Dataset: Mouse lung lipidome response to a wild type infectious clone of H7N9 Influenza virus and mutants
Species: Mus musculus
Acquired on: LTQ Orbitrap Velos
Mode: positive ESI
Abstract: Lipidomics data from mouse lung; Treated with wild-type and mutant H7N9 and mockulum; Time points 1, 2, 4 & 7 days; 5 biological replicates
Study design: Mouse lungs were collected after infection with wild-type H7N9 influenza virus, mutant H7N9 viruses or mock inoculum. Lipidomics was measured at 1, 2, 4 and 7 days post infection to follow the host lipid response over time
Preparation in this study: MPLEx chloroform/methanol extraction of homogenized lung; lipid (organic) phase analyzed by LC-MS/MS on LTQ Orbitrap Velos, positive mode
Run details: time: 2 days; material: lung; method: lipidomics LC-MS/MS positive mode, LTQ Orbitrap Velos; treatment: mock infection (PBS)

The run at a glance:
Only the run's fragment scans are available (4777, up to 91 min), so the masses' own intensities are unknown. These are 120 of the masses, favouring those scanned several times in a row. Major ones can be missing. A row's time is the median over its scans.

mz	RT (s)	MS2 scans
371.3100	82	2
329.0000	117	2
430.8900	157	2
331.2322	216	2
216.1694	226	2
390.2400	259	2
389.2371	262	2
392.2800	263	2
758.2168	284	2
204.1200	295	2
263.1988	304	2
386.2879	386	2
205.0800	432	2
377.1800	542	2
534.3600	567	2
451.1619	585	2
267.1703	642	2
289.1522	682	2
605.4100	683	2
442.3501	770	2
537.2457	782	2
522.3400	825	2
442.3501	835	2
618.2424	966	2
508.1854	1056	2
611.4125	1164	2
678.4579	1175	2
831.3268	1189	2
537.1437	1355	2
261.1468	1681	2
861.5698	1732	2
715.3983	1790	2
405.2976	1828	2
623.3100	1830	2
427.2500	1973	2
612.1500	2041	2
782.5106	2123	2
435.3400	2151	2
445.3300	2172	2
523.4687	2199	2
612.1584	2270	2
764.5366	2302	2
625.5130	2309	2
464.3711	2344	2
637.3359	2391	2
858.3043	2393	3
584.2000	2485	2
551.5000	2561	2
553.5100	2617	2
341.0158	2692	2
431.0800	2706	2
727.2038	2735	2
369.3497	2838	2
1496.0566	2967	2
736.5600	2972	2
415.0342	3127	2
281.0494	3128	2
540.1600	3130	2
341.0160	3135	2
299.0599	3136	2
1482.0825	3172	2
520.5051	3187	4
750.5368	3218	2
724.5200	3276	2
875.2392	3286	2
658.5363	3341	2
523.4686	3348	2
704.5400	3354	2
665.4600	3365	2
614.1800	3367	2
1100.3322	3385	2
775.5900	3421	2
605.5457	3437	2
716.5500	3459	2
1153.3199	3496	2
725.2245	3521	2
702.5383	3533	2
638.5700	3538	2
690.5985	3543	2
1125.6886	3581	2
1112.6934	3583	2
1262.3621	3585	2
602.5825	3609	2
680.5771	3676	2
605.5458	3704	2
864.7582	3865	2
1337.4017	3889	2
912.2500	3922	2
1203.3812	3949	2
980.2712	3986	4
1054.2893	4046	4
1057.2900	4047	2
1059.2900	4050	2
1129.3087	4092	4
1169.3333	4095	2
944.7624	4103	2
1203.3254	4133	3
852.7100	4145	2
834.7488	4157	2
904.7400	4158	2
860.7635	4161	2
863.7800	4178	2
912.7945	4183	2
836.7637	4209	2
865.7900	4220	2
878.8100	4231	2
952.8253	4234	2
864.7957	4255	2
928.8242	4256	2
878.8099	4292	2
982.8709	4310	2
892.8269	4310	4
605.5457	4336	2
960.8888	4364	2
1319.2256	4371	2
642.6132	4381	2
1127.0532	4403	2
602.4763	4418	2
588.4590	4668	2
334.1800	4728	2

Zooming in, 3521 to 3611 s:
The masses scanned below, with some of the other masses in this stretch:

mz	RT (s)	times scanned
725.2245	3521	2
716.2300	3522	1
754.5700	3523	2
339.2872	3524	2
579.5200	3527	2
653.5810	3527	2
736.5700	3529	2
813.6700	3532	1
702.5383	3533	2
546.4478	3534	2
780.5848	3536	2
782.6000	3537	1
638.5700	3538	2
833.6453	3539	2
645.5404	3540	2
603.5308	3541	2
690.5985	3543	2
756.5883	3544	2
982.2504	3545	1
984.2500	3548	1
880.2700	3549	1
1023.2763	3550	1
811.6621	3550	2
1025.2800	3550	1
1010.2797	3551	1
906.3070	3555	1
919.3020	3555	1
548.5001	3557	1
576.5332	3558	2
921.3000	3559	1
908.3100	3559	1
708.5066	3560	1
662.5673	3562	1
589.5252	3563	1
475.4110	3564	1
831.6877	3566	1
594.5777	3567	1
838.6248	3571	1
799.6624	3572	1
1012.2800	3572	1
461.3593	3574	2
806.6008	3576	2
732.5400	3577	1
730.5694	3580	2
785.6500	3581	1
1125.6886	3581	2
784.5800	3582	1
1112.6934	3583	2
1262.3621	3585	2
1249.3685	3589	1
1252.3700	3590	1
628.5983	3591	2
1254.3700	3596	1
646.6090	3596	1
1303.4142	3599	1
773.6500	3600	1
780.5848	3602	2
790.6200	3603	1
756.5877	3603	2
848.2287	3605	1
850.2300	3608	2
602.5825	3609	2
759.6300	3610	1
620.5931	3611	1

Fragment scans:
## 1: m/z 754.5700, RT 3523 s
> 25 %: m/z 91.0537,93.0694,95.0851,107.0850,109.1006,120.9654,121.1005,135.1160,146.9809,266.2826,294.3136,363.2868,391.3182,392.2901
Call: Assigned ions: 391.3182 C25H43O3+, 363.2868 C23H39O3+, 294.3136 C20H40N+, 266.2826 C18H36N+, 121.1005 C9H13+, 95.0851 C7H11+. Ion formula C43H81NO7P+; adduct and structure open. Class: Glycerophospholipids.

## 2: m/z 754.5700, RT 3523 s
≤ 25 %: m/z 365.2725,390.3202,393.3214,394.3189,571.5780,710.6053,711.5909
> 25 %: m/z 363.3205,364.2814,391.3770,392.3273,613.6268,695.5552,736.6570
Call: Tentative composition C43H81NO7P+. A better scan would help confirm this.

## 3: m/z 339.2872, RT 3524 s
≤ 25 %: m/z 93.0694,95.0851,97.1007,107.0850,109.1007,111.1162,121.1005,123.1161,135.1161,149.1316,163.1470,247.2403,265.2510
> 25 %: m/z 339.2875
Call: Peaks explained: 265.2510 C18H33O+, 135.1161 C10H15+, 121.1005 C9H13+, 109.1007 C8H13+, 97.1007 C7H13+, 95.0851 C7H11+. Ion formula C21H39O3+; adduct and structure open.

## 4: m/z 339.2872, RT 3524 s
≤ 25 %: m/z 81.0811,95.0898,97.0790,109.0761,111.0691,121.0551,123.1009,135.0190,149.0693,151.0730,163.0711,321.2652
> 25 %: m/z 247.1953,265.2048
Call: Ion formula C21H39O3+; adduct and structure open. A better scan would help confirm this. Much of the strong signal is not assigned to this ion.

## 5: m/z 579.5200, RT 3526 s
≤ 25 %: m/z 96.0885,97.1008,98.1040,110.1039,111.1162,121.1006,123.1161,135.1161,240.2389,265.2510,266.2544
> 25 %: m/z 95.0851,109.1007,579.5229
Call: By mass alone: 135.1161 C10H15+, 121.1006 C9H13+, 109.1007 C8H13+, 97.1008 C7H13+, 95.0851 C7H11+.

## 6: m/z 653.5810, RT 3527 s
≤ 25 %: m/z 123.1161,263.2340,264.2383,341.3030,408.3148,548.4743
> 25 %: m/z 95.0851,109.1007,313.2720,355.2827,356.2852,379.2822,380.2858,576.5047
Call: By mass alone: 123.1161 C9H15+, 109.1007 C8H13+, 95.0851 C7H11+.

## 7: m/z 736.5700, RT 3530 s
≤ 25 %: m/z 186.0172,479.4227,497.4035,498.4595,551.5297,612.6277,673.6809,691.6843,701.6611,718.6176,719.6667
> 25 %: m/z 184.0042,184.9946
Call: Ranked ion formulas (unconfirmed): C40H84NO6P2+ 0.14.

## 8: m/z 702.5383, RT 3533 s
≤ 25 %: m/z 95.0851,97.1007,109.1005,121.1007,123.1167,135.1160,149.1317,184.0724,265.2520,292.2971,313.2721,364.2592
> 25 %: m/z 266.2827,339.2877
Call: Assigned product ions: 364.2592 C18H39NO4P+, 339.2877 C21H39O3+, 313.2721 C19H37O3+, 266.2827 C18H36N+. Likely formula C39H76NO7P ([M+H]+, ion C39H77NO7P+). Class: Glycerophospholipids.

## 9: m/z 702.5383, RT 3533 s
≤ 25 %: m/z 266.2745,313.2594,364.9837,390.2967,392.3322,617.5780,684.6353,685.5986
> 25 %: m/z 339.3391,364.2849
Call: Ion formula C39H77NO7P+; adduct and structure open. A better scan would help confirm this.

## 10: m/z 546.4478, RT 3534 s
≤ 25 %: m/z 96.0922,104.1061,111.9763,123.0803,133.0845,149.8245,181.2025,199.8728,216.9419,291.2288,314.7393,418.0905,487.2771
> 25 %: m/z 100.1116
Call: Ion formula C34H60NO4+; adduct and structure open.

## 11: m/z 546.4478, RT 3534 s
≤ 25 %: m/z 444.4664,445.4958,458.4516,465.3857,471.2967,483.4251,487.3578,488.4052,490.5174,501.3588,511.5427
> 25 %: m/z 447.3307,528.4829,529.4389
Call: Ion formula C34H60NO4+; adduct and structure open. A better scan would help confirm this.

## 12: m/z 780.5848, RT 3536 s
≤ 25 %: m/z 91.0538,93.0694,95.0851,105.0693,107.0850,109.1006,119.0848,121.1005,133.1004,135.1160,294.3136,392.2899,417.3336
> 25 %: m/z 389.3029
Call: Ion formula C45H83NO7P+; adduct and structure open.

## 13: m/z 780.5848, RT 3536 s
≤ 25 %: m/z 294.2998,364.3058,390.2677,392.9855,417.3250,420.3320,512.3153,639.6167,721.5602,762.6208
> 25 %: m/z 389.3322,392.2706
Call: Tentative composition C45H83NO7P+.

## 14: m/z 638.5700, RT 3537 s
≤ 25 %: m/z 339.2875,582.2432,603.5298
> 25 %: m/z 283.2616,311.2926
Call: Fragments: 339.2875 C21H39O3+, 311.2926 C20H39O2+, 283.2616 C18H35O2+. Likely formula C39H72O5 ([M+NH4]+, ion C39H76NO5+). Class: Glycerolipids.

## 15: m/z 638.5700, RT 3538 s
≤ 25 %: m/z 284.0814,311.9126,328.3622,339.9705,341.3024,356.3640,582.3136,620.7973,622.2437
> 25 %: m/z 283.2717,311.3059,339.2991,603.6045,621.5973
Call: Ion formula C39H76NO5+; adduct and structure open. A better scan would help confirm this. Much of the strong signal is not assigned to this ion.

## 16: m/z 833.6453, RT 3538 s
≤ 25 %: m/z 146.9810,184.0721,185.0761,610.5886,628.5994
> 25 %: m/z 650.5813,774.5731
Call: Assigned product ions: 774.5731 C44H82NNaO6P+, 146.9810 C2H5NaO4P+. Likely formula C47H91N2O6P ([M+Na]+, ion C47H91N2NaO6P+). Class: Sphingolipids.

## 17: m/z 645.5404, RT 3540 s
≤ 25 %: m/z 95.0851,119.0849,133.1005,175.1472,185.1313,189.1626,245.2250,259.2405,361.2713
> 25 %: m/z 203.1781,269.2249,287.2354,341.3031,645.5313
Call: Likely formula C41H72O5 ([M+H]+, ion C41H73O5+).

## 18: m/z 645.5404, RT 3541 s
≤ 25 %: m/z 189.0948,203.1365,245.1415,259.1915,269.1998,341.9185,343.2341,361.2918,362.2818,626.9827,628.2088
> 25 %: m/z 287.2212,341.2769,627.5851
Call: Tentative composition C41H73O5+. A better scan would help confirm this.

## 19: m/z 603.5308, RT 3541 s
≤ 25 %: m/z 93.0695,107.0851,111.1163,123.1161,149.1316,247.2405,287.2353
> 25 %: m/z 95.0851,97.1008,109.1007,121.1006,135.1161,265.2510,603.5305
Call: Fragment formulas: 135.1161 C10H15+, 95.0851 C7H11+. Likely formula C39H72O5 ([M+H-H2O]+, ion C39H71O4+).

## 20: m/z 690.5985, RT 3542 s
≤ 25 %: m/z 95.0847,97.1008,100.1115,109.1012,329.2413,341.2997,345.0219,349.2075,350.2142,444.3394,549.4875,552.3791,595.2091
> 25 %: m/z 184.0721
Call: By mass alone: 100.1115 C6H14N+, 97.1008 C7H13+, 95.0847 C7H11+.

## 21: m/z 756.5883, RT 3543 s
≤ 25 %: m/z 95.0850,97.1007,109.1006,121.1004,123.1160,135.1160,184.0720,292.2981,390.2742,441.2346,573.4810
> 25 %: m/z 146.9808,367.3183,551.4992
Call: Fragments: 551.4992 C35H67O4+, 390.2742 C20H41NO4P+, 367.3183 C23H43O3+, 292.2981 C20H38N+, 109.1006 C8H13+, 95.0850 C7H11+. Ion formula C43H83NO7P+; adduct and structure open. Class: Glycerophospholipids.

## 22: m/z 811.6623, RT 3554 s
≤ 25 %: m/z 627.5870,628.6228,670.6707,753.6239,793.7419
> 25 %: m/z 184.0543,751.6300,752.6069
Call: Tentative composition C47H92N2O6P+. This ion alone may not settle the call.

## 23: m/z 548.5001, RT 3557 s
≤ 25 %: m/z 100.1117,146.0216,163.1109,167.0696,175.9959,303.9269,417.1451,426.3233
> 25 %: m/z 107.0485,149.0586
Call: Assigned ions: 167.0696 C9H11O3+, 163.1109 C11H15O+, 149.0586 C9H9O2+, 107.0485 C7H7O+. [M+NH4]+ of C35H62O3: Irganox 1076, CCCCCCCCCCCCCCCCCCOC(=O)CCc1cc(C(C)(C)C)c(O)c(C(C)(C)C)c1, or an isomer much like it. Class: Fatty Acyls.
Candidates for C35H62O3 [M+NH4]+, with the chance of each: Irganox 1076, CCCCCCCCCCCCCCCCCCOC(=O)CCc1cc(C(C)(C)C)c(O)c(C(C)(C)C)c1 (40%) | something else (60%)

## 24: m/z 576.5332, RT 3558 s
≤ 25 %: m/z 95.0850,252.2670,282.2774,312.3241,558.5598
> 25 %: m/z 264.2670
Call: Fragment formulas: 282.2774 C18H36NO+, 264.2670 C18H34N+. Lipid: Cer 18:1;O2/19:2 (C37H69NO3, [M+H]+).

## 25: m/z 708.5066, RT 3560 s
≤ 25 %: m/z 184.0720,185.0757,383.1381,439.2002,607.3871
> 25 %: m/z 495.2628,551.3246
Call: Ranked ion formulas (unconfirmed): C44H71NO4P+ 0.15.

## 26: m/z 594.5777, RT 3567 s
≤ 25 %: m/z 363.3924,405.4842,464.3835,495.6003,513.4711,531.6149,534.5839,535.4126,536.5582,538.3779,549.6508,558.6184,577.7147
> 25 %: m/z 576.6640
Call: Tentative composition C38H76NO3+. A better scan would help confirm this. Much of the strong signal is not assigned to this ion.

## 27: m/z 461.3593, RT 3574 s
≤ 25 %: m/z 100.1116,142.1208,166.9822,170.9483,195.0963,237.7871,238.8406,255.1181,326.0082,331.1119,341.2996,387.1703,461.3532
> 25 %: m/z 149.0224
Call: Likely formula C29H48O4 ([M+H]+, ion C29H49O4+). A better scan would help confirm this.
Candidates for C29H48O4 [M+H]+, with the chance of each: 1-O-decyl 2-O-undecyl benzene-1,2-dicarboxylate, CCCCCCCCCCCOC(=O)c1ccccc1C(=O)OCCCCCCCCCC (18%) | 2-henicosoxycarbonylbenzoic acid, CCCCCCCCCCCCCCCCCCCCCOC(=O)c1ccccc1C(=O)O (7%) | 1-O-decyl 2-O-(9-methyldecyl) benzene-1,2-dicarboxylate, CCCCCCCCCCOC(=O)c1ccccc1C(=O)OCCCCCCCCC(C)C (3%) | something else (72%)

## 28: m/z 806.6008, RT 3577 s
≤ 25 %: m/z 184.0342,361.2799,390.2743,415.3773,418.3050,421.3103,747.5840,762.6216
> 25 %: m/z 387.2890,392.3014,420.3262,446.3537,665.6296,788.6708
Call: Fragments: 418.3050 C22H45NO4P+, 415.3773 C25H51O4+, 390.2743 C20H41NO4P+. Tentative composition C47H85NO7P+.

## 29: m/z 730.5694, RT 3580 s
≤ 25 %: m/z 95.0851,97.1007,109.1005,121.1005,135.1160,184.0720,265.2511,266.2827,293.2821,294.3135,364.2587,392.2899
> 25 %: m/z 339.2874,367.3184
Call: Ion formula C41H81NO7P+; adduct and structure open. Class: Glycerophospholipids.

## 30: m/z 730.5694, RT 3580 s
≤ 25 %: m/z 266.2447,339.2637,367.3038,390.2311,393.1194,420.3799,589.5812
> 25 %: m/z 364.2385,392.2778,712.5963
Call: Tentative composition C41H81NO7P+. Class: Glycerophospholipids. A better scan would help confirm this.

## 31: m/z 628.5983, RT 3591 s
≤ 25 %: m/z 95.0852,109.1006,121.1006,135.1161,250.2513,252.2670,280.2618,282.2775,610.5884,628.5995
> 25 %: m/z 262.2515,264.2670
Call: Assigned product ions: 282.2775 C18H36NO+, 280.2618 C18H34NO+, 264.2670 C18H34N+, 262.2515 C18H32N+. ceramide; Cer 42:3;O2; C42H79NO3; [M+H-H2O]+.

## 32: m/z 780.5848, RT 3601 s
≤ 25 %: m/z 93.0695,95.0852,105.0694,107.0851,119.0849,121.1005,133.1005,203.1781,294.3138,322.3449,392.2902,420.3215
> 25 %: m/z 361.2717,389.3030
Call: Ion formula C45H83NO7P+; adduct and structure open.

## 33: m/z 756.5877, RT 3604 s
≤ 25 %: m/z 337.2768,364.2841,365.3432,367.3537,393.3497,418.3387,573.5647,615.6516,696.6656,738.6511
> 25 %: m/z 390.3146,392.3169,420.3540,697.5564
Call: Tentative composition C43H83NO7P+. A better scan would help confirm this.

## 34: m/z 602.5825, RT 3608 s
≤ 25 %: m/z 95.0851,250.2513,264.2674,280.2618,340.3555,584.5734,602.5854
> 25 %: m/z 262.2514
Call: Assigned product ions: 280.2618 C18H34NO+, 262.2514 C18H32N+, 250.2513 C17H32N+. Ion formula C40H76NO2+; adduct and structure open.

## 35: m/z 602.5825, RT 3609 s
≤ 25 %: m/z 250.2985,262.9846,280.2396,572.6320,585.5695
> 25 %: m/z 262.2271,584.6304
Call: Ion formula C40H76NO2+; adduct and structure open. A better scan would help confirm this. Much of the strong signal is not assigned to this ion.

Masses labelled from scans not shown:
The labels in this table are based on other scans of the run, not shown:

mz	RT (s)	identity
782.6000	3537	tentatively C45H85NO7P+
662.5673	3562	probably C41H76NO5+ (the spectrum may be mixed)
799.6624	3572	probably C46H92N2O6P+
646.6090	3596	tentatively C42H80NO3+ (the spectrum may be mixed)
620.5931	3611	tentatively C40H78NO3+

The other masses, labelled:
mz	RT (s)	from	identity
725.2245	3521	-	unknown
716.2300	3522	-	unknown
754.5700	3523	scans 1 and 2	C43H81NO7P+
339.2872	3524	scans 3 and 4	C21H39O3+
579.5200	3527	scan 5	unknown
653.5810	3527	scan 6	unknown
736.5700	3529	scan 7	unknown
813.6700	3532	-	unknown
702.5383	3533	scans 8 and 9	probably C39H76NO7P [M+H]+
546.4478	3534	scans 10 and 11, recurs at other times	C34H60NO4+ (perhaps background, or a peak's tail)
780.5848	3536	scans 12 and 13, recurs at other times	C45H83NO7P+ (perhaps background, or a peak's tail)
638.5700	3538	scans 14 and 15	probably C39H72O5 [M+NH4]+
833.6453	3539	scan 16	probably C47H91N2O6P [M+Na]+
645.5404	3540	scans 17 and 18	probably C41H72O5 [M+H]+
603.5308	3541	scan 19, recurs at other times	probably C39H72O5 [M+H-H2O]+ (perhaps background, or a peak's tail)
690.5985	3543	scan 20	unknown
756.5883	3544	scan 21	C43H83NO7P+
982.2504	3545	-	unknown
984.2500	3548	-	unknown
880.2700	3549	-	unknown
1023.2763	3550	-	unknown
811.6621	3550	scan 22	tentatively C47H92N2O6P+
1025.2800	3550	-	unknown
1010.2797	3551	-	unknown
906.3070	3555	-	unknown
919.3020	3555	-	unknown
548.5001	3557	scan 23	Irganox 1076 or an isomer, C35H62O3 [M+NH4]+, usually a lab contaminant
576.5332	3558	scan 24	Cer 18:1;O2/19:2, C37H69NO3 [M+H]+
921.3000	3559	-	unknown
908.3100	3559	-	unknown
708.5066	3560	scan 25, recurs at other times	unknown (perhaps background, or a peak's tail)
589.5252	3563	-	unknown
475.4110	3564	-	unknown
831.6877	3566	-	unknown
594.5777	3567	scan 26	tentatively C38H76NO3+ (the spectrum may be mixed)
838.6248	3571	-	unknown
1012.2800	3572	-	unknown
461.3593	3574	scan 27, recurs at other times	probably C29H48O4 [M+H]+ (perhaps background, or a peak's tail)
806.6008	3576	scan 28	tentatively C47H85NO7P+
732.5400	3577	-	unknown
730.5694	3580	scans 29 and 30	C41H81NO7P+
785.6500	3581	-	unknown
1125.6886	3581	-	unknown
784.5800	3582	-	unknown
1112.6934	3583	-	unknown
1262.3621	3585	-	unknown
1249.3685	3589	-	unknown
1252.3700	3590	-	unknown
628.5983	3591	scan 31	Cer 42:3;O2, C42H79NO3 [M+H-H2O]+
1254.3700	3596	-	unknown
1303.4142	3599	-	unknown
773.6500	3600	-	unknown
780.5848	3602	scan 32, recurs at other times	C45H83NO7P+ (perhaps background, or a peak's tail)
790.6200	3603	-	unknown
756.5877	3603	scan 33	tentatively C43H83NO7P+
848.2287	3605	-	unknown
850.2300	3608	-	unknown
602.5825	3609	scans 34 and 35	C40H76NO2+
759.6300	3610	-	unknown